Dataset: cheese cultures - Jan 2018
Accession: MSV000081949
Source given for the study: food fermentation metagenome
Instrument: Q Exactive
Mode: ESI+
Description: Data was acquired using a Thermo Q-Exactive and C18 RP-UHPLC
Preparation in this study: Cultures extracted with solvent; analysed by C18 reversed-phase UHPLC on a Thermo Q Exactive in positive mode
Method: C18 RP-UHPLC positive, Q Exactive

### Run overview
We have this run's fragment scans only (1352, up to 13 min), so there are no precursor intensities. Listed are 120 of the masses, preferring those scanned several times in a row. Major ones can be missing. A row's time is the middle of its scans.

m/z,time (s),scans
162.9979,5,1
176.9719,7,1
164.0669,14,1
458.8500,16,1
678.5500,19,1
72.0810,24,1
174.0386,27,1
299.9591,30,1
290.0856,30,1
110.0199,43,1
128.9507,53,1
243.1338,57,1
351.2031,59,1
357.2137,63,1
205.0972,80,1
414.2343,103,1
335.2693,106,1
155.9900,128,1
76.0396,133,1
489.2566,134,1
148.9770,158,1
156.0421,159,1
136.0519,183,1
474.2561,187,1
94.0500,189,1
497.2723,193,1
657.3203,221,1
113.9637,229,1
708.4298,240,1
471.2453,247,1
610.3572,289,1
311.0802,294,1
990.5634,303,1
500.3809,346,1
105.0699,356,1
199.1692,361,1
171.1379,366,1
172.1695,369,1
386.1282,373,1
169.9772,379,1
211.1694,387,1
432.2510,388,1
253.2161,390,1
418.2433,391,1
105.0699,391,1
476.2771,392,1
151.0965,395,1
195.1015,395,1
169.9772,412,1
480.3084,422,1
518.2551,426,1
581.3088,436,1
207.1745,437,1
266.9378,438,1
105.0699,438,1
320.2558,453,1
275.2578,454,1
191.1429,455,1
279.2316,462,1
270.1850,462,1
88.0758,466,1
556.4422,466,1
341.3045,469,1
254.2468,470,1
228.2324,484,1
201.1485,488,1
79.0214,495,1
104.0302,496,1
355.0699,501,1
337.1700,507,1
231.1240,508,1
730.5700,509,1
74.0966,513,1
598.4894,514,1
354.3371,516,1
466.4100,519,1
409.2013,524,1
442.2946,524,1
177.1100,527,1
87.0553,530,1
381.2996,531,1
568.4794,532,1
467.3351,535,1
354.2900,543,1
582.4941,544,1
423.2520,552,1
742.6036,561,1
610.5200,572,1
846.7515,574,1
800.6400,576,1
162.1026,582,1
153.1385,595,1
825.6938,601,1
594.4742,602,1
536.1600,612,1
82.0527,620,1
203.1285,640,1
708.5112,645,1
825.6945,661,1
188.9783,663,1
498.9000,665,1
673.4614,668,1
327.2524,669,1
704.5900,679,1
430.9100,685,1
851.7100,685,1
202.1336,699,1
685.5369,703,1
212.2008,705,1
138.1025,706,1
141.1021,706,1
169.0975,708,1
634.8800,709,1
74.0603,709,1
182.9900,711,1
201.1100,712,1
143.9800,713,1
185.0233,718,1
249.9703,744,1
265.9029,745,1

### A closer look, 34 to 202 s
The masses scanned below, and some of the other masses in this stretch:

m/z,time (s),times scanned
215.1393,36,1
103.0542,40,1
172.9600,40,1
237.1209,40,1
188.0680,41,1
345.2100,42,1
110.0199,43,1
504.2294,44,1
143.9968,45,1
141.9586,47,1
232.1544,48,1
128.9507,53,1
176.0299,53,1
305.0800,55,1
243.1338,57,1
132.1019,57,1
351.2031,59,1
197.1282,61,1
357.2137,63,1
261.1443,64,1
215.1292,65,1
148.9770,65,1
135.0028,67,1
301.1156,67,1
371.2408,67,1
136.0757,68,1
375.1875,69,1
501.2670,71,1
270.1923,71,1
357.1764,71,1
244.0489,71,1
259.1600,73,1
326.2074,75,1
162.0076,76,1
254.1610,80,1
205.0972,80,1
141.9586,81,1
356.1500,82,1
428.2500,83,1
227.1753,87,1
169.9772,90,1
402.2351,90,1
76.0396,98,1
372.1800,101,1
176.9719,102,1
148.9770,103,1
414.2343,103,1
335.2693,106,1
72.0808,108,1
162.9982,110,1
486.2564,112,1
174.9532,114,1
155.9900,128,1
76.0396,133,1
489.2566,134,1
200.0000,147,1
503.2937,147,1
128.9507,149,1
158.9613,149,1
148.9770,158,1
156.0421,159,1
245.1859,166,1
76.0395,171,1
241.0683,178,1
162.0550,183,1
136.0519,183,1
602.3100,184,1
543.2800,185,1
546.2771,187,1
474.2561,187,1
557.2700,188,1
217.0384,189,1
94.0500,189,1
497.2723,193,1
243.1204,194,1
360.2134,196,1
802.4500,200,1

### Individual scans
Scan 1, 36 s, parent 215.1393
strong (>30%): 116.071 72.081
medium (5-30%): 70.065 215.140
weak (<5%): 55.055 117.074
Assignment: [M+H]+ of Valylproline (C10H18N2O3); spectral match. CC(C)C(N)C(=O)N1CCCC1C(=O)O. Belongs to Carboxylic acids and derivatives.
Peak formulas, by exact mass:
  215.140 = C10H19N2O3+ (precursor)
  116.071 = C5H10NO2+ (loss of C5H9NO)
  72.081 = C4H10N+ valine immonium
  70.065 = C4H8N+ pyrrolinium (proline/pyrrolidine immonium)
  55.055 = C4H7+ (loss of C6H12N2O3)

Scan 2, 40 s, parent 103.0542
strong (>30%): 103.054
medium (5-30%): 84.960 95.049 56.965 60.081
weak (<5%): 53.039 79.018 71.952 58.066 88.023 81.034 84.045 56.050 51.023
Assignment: Composition C8H7+; not identified further. This scan alone may not settle the call.

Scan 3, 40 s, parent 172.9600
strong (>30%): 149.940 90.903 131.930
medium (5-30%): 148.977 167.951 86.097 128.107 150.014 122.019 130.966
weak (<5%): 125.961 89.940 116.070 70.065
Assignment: Reads as inorganic or metal-containing ion. Estimated probability 0.80.

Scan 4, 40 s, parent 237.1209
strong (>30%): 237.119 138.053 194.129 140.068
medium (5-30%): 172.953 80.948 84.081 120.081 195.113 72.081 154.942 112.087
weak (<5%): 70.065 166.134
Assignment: Comes out with scan 1, and the two masses fit one molecule, C10H18N2O3, as [M+H]+ there and [M+Na]+ here. Without that clue: By mass alone: 112.087 C5H10N3+, 84.081 C5H10N+, 72.081 C4H10N+, 70.065 C4H8N+.

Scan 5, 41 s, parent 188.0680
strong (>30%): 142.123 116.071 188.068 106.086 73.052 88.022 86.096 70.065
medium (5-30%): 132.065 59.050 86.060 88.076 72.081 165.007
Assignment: Composition C9H11NNaO2+; not identified further. This ion alone may not settle the call.

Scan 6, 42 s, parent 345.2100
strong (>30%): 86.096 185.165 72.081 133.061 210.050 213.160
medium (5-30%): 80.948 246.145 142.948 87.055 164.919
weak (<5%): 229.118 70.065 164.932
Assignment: By mass alone: 87.055 C3H7N2O+, 86.096 C5H12N+, 72.081 C4H10N+.

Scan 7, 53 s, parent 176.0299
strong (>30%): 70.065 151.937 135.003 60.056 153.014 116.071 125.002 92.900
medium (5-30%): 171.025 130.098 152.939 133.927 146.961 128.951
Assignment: Unassigned.

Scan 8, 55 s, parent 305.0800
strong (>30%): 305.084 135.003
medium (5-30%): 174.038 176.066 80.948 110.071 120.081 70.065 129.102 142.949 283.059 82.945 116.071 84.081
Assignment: By mass alone: 129.102 C6H13N2O+, 120.081 C8H10N+, 116.071 C5H10NO2+, 110.071 C5H8N3+, 84.081 C5H10N+, 70.065 C4H8N+.

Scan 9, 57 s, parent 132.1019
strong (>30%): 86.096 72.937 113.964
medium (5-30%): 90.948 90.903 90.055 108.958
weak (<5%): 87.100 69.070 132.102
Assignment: Likely formula C6H13NO2 ([M+H]+, ion C6H14NO2+). Some main peaks are unassigned, so the spectrum may be mixed.

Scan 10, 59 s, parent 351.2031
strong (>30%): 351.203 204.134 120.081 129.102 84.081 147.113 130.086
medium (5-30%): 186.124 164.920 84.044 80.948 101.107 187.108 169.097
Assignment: [M+H]+ of C17H26N4O4; a weak lead is phenylalanylglycyllysine, NCCCCC(NC(=O)CNC(=O)C(N)Cc1ccccc1)C(=O)O or something close to it. Estimated probability 0.53. Likely class: Polypeptides.
Possible structures for C17H26N4O4 [M+H]+ (probability):
  phenylalanylglycyllysine, NCCCCC(NC(=O)CNC(=O)C(N)Cc1ccccc1)C(=O)O 0.44
  none of these 0.56
Peak formulas, by exact mass:
  351.203 = C17H27N4O4+ (precursor)
  204.134 = C8H18N3O3+ (loss of C9H9NO)
  187.108 = C8H15N2O3+ (loss of C9H12N2O)
  186.124 = C8H16N3O2+ (loss of C9H11NO2)
  169.097 = C8H13N2O2+ (loss of C9H14N2O2)
  147.113 = C6H15N2O2+
  130.086 = C6H12NO2+
  129.102 = C6H13N2O+
  120.081 = C8H10N+
  101.107 = C5H13N2+
  84.081 = C5H10N+
  84.044 = C4H6NO+

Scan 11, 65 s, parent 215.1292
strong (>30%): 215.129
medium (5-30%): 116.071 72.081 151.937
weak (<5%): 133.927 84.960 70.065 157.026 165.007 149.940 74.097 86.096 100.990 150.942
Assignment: By mass alone: 86.096 C5H12N+.

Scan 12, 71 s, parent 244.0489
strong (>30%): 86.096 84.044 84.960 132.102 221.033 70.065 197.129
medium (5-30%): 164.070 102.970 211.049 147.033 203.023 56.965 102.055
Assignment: By mass alone: 102.055 C4H8NO2+, 86.096 C5H12N+, 84.044 C4H6NO+, 70.065 C4H8N+.

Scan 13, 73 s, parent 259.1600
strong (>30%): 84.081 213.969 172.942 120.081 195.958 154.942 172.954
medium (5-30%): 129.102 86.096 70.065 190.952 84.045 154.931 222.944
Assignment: By mass alone: 129.102 C6H13N2O+, 86.096 C5H12N+, 84.081 C5H10N+, 84.045 C4H6NO+, 70.065 C4H8N+.

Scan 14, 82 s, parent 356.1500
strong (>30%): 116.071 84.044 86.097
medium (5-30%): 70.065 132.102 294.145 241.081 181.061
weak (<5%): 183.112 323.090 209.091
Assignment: By mass alone: 132.102 C6H14NO2+, 116.071 C5H10NO2+, 86.097 C5H12N+, 84.044 C4H6NO+, 70.065 C4H8N+.

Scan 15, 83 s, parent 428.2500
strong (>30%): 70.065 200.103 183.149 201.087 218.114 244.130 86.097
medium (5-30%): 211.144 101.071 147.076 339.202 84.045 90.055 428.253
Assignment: [M+H]+ of C19H33N5O6; a weak lead is CC(C)CC(NC(=O)C1CCCN1)C(=O)NC(CCC(N)=O)C(=O)NC(C)C(=O)O or something close to it. Estimated probability 0.52. Likely class: Polypeptides.
Possible structures for C19H33N5O6 [M+H]+ (probability):
  CC(C)CC(NC(=O)C1CCCN1)C(=O)NC(CCC(N)=O)C(=O)NC(C)C(=O)O 0.32
  CCC(C)C(NC(=O)C1CCCN1)C(=O)NC(CCC(N)=O)C(=O)NC(C)C(=O)O 0.25
  none of these 0.43
Peak formulas, by exact mass:
  428.253 = C19H34N5O6+ (precursor)
  339.202 = C16H27N4O4+ (loss of C3H7NO2)
  244.130 = C10H18N3O4+ (loss of C9H16N2O2)
  218.114 = C8H16N3O4+
  211.144 = C11H19N2O2+
  201.087 = C8H13N2O4+
  200.103 = C8H14N3O3+
  183.149 = C10H19N2O+
  147.076 = C5H11N2O3+
  101.071 = C4H9N2O+
  90.055 = C3H8NO2+
  86.097 = C5H12N+
  84.045 = C4H6NO+
  70.065 = C4H8N+

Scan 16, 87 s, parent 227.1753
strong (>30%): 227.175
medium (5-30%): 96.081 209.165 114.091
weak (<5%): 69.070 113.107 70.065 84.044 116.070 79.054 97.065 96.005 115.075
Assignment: Composition C12H23N2O2+; not identified further. Estimated probability 0.99.
Peak formulas, by exact mass:
  227.175 = C12H23N2O2+ (precursor)
  209.165 = C12H21N2O+ (loss of H2O)
  116.070 = C5H10NO2+ (loss of C7H13N)
  114.091 = C6H12NO+ (loss of C6H11NO)
  113.107 = C6H13N2+ (loss of C6H10O2)
  96.081 = C6H10N+ (loss of C6H13NO2)
  84.044 = C4H6NO+ (loss of C8H17NO)
  79.054 = C6H7+ (loss of C6H16N2O2)
  70.065 = C4H8N+ (loss of C8H15NO2)
  69.070 = C5H9+ (loss of C7H14N2O2)

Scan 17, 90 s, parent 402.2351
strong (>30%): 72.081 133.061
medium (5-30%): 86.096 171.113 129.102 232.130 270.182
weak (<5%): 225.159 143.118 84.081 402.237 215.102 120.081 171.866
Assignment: Likely formula C17H31N5O6 ([M+H]+, ion C17H32N5O6+). Estimated probability 0.99. Likely class: Polypeptides.
Possible structures for C17H31N5O6 [M+H]+ (probability):
  CCC(C)C(N)C(=O)NCC(=O)NC(C(=O)NC(CC(N)=O)C(=O)O)C(C)C (in silico) 0.10
  CC(C)CC(N)C(=O)NCC(=O)NC(C(=O)NC(CC(N)=O)C(=O)O)C(C)C (in silico) 0.06
  none of these 0.84
Peak formulas, by exact mass:
  402.237 = C17H32N5O6+ (precursor)
  270.182 = C13H24N3O3+ (loss of C4H8N2O3)
  232.130 = C9H18N3O4+ (loss of C8H14N2O2)
  171.113 = C8H15N2O2+
  133.061 = C4H9N2O3+
  129.102 = C6H13N2O+
  86.096 = C5H12N+
  72.081 = C4H10N+

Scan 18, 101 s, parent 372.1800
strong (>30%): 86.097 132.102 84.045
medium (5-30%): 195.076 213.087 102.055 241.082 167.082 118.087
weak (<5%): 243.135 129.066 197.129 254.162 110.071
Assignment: By mass alone: 167.082 C8H11N2O2+, 132.102 C6H14NO2+, 118.087 C5H12NO2+, 102.055 C4H8NO2+, 86.097 C5H12N+, 84.045 C4H6NO+.

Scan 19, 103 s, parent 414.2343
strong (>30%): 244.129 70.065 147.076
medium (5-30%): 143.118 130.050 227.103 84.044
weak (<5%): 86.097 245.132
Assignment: Likely formula C18H31N5O6 ([M+H]+, ion C18H32N5O6+). Estimated probability 1.00. Likely class: Polypeptides.
Possible structures for C18H31N5O6 [M+H]+ (probability):
  CC(C)CC(NC(=O)CN)C(=O)N1CCCC1C(=O)NC(CCC(N)=O)C(=O)O (in silico) 0.06
  CCC(C)C(NC(=O)CN)C(=O)N1CCCC1C(=O)NC(CCC(N)=O)C(=O)O (in silico) 0.05
  none of these 0.89
Peak formulas, by exact mass:
  244.129 = C10H18N3O4+ (loss of C8H14N2O2)
  227.103 = C10H15N2O4+ (loss of C8H17N3O2)
  147.076 = C5H11N2O3+
  143.118 = C7H15N2O+
  130.050 = C5H8NO3+
  84.044 = C4H6NO+
  70.065 = C4H8N+

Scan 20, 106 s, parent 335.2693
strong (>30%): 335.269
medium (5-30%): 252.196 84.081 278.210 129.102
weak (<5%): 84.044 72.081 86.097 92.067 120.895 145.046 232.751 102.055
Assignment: Composition C20H35N2O2+; not identified further. Estimated probability 0.90.
Peak formulas, by exact mass:
  335.269 = C20H35N2O2+ (precursor)
  278.210 = C17H28NO2+ (loss of C3H7N)
  252.196 = C15H26NO2+ (loss of C5H9N)
  129.102 = C6H13N2O+
  102.055 = C4H8NO2+
  86.097 = C5H12N+
  84.081 = C5H10N+
  84.044 = C4H6NO+
  72.081 = C4H10N+

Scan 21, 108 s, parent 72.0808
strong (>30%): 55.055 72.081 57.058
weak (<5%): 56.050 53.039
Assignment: Likely formula C4H9N ([M+H]+, ion C4H10N+). Estimated probability 0.92.
Possible structures (probability):
  Pyrrolidine, C1CCNC1 as [M+H]+ 0.42
  1-amino-2-methylpropan-2-ol, CC(C)(O)CN as [M+H-H2O]+ 0.05
  none of these 0.53
Peak formulas, by exact mass:
  72.081 = C4H10N+ (precursor)
  56.050 = C3H6N+ (loss of CH4)
  55.055 = C4H7+ (loss of NH3)

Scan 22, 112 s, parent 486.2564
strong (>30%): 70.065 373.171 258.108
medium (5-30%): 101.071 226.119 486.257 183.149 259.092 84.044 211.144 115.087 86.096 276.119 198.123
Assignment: Likely formula C21H35N5O8 ([M+H]+, ion C21H36N5O8+). Estimated probability 0.98. Likely class: Polypeptides.
Possible structures for C21H35N5O8 [M+H]+ (probability):
  CCC(C)C(N)C(=O)N1CCCC1C(=O)NC(CCC(N)=O)C(=O)NC(CCC(=O)O)C(=O)O (in silico) 0.07
  CC(C)CC(N)C(=O)N1CCCC1C(=O)NC(CCC(N)=O)C(=O)NC(CCC(=O)O)C(=O)O (in silico) 0.03
  none of these 0.90
Peak formulas, by exact mass:
  486.257 = C21H36N5O8+ (precursor)
  373.171 = C15H25N4O7+ (loss of C6H11NO)
  276.119 = C10H18N3O6+
  259.092 = C10H15N2O6+
  258.108 = C10H16N3O5+
  226.119 = C10H16N3O3+
  211.144 = C11H19N2O2+
  198.123 = C9H16N3O2+
  183.149 = C10H19N2O+
  115.087 = C5H11N2O+
  101.071 = C4H9N2O+
  86.096 = C5H12N+
  84.044 = C4H6NO+
  70.065 = C4H8N+

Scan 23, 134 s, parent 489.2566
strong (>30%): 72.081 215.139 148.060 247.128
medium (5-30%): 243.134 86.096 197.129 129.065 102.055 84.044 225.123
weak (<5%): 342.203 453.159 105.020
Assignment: Likely formula C21H36N4O9 ([M+H]+, ion C21H37N4O9+). Estimated probability 1.00. Likely class: Polypeptides.
Possible structures for C21H36N4O9 [M+H]+ (probability):
  CC(C)CC(NC(=O)C(N)CCC(=O)O)C(=O)NC(C(=O)NC(CCC(=O)O)C(=O)O)C(C)C (in silico) 0.06
  CCC(C)C(NC(=O)C(N)CCC(=O)O)C(=O)NC(C(=O)NC(CCC(=O)O)C(=O)O)C(C)C (in silico) 0.04
  none of these 0.90
Peak formulas, by exact mass:
  247.128 = C10H19N2O5+
  243.134 = C11H19N2O4+
  225.123 = C11H17N2O3+
  215.139 = C10H19N2O3+
  197.129 = C10H17N2O2+
  148.060 = C5H10NO4+
  129.065 = C5H9N2O2+
  102.055 = C4H8NO2+
  86.096 = C5H12N+
  84.044 = C4H6NO+
  72.081 = C4H10N+

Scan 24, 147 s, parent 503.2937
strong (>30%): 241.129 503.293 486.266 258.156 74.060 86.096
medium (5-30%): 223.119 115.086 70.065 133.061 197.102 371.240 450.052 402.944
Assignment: Likely formula C20H38N8O7 ([M+H]+, ion C20H39N8O7+). Estimated probability 0.97. Likely class: Polypeptides.
Peak formulas, by exact mass:
  503.293 = C20H39N8O7+ (precursor)
  486.266 = C20H36N7O7+ (loss of NH3)
  371.240 = C16H31N6O4+ (loss of C4H8N2O3)
  258.156 = C10H20N5O3+
  223.119 = C10H15N4O2+
  133.061 = C4H9N2O3+
  115.086 = C5H11N2O+
  86.096 = C5H12N+
  74.060 = C3H8NO+
  70.065 = C4H8N+

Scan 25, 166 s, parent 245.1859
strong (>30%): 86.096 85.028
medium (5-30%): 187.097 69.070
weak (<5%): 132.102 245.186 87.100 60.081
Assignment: [M+H]+ of C12H24N2O3; a weak lead is Leucylleucine, CC(C)CC(N)C(=O)NC(CC(C)C)C(=O)O or something close to it. Estimated probability 0.56. Likely class: Carboxylic acids and derivatives.
Peak formulas, by exact mass:
  245.186 = C12H25N2O3+ (precursor)
  86.096 = C5H12N+ (loss of C7H13NO3)
  85.028 = C4H5O2+ (loss of C8H20N2O)
  69.070 = C5H9+ (loss of C7H16N2O3)

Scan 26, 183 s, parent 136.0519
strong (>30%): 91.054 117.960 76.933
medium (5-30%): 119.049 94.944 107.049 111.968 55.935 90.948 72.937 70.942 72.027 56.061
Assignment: By mass alone: 107.049 C7H7O+, 91.054 C7H7+.

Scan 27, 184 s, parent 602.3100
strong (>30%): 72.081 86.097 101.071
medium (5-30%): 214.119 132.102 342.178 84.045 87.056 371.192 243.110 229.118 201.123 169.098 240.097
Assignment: By mass alone: 169.098 C8H13N2O2+, 132.102 C6H14NO2+, 101.071 C4H9N2O+, 87.056 C3H7N2O+, 86.097 C5H12N+, 84.045 C4H6NO+, 72.081 C4H10N+.

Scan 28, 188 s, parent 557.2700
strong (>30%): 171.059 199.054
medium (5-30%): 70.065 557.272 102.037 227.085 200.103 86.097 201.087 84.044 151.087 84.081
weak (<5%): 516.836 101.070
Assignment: By mass alone: 151.087 C8H11N2O+, 86.097 C5H12N+, 84.081 C5H10N+, 84.044 C4H6NO+, 70.065 C4H8N+.

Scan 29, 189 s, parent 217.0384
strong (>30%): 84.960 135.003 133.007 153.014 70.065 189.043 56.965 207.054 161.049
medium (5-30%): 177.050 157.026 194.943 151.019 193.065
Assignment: Neutral losses: CO to 189.043. By mass alone: 70.065 C4H8N+.

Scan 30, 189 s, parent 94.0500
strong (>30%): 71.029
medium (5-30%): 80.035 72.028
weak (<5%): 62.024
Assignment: Tentative composition C2H8NO3+. This ion alone may not settle the call. Some main peaks are unassigned, so the spectrum may be mixed.

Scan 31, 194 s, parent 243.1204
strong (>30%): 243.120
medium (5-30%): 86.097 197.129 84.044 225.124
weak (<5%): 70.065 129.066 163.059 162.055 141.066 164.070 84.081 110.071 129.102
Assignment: By mass alone: 86.097 C5H12N+, 84.044 C4H6NO+, 70.065 C4H8N+.

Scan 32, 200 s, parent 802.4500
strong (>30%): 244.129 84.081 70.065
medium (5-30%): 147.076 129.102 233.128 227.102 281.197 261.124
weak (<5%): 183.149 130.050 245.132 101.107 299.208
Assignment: [M+H]+ of C38H59N9O10; probably CC(NC(=O)C(N)CCCCN)C(=O)NC(C(=O)N1CCCC1C(=O)NC(Cc1ccc(O)cc1)C(=O)N1CCCC1C(=O)NC(CCC(N)=O)C(=O)O)C(C)C or a near isomer. Estimated probability 0.71. Likely class: Carboxylic acids and derivatives.
Peak formulas, by exact mass:
  261.124 = C14H17N2O3+
  244.129 = C10H18N3O4+
  233.128 = C13H17N2O2+
  227.102 = C10H15N2O4+
  147.076 = C5H11N2O3+
  129.102 = C6H13N2O+
  84.081 = C5H10N+
  70.065 = C4H8N+

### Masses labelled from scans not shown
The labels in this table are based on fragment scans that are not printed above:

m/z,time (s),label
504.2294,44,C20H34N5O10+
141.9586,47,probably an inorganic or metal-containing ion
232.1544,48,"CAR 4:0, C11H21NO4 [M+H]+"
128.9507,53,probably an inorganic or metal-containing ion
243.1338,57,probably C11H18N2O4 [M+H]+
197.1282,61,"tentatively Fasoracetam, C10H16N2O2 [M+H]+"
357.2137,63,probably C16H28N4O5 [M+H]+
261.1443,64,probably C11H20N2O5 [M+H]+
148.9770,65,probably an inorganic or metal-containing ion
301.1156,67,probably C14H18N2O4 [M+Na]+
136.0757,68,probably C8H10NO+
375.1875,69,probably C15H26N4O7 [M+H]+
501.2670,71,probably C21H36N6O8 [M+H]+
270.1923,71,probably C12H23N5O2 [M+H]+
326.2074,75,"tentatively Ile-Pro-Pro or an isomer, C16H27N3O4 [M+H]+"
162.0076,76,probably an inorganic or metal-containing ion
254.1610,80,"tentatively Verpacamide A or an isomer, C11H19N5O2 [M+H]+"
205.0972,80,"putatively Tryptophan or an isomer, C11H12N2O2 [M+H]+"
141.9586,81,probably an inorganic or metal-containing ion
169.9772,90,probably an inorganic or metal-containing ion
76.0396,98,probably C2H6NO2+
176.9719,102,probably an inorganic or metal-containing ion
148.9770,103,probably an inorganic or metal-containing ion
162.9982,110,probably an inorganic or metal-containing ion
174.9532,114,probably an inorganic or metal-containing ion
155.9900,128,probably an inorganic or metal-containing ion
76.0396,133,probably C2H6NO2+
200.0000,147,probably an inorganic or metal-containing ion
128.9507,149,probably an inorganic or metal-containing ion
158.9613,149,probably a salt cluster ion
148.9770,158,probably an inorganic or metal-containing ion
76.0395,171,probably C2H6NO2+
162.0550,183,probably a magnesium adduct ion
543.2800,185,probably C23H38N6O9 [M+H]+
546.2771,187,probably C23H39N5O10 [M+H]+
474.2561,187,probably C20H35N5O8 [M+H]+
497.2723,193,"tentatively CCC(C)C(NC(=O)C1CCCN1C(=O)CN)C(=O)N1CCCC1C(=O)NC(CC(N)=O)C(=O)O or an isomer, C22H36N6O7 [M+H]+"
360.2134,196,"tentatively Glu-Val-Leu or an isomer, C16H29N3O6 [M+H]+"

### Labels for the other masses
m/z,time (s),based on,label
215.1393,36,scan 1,"putatively Valylproline, C10H18N2O3 [M+H]+"
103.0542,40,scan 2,probably C8H7+
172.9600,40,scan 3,probably an inorganic or metal-containing ion
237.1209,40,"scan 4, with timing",probably [M+Na]+ of the molecule that gives 215.1393 (putatively Valylproline)
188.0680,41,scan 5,probably C9H11NNaO2+
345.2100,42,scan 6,unknown
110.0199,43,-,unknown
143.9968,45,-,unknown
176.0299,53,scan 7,unknown
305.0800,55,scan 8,unknown
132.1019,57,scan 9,probably C6H13NO2 [M+H]+ (the spectrum may be mixed)
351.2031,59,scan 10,"tentatively phenylalanylglycyllysine or an isomer, C17H26N4O4 [M+H]+"
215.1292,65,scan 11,unknown
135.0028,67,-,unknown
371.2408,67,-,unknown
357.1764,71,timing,probably [M+H-H2O]+ of the molecule that gives 375.1875 (C15H26N4O7)
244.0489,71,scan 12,unknown
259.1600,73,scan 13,unknown
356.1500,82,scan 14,unknown
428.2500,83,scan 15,"tentatively CC(C)CC(NC(=O)C1CCCN1)C(=O)NC(CCC(N)=O)C(=O)NC(C)C(=O)O or an isomer, C19H33N5O6 [M+H]+"
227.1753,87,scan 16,C12H23N2O2+
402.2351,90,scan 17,probably C17H31N5O6 [M+H]+
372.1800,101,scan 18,unknown
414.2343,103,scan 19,probably C18H31N5O6 [M+H]+
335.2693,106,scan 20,C20H35N2O2+
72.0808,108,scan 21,probably C4H9N [M+H]+
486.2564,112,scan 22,probably C21H35N5O8 [M+H]+
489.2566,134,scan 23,probably C21H36N4O9 [M+H]+
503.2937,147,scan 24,probably C20H38N8O7 [M+H]+
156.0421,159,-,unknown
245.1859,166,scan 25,"tentatively Leucylleucine or an isomer, C12H24N2O3 [M+H]+"
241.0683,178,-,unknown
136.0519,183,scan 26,unknown
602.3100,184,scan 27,unknown
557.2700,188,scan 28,unknown
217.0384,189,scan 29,unknown
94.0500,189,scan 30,tentatively C2H8NO3+ (the spectrum may be mixed)
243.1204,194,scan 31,unknown
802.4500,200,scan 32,"likely CC(NC(=O)C(N)CCCCN)C(=O)NC(C(=O)N1CCCC1C(=O)NC(Cc1ccc(O)cc1)C(=O)N1CCCC1C(=O)NC(CCC(N)=O)C(=O)O)C(C)C or an isomer, C38H59N9O10 [M+H]+"

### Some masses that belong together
- At 36 s, 2 masses probably come from one molecule, putatively Valylproline (C10H18N2O3): 215.1393 [M+H]+ and 237.1209 [M+Na]+.
- At 69 s, 2 masses probably come from one molecule, C15H26N4O7: 375.1875 [M+H]+ and 357.1764 [M+H-H2O]+.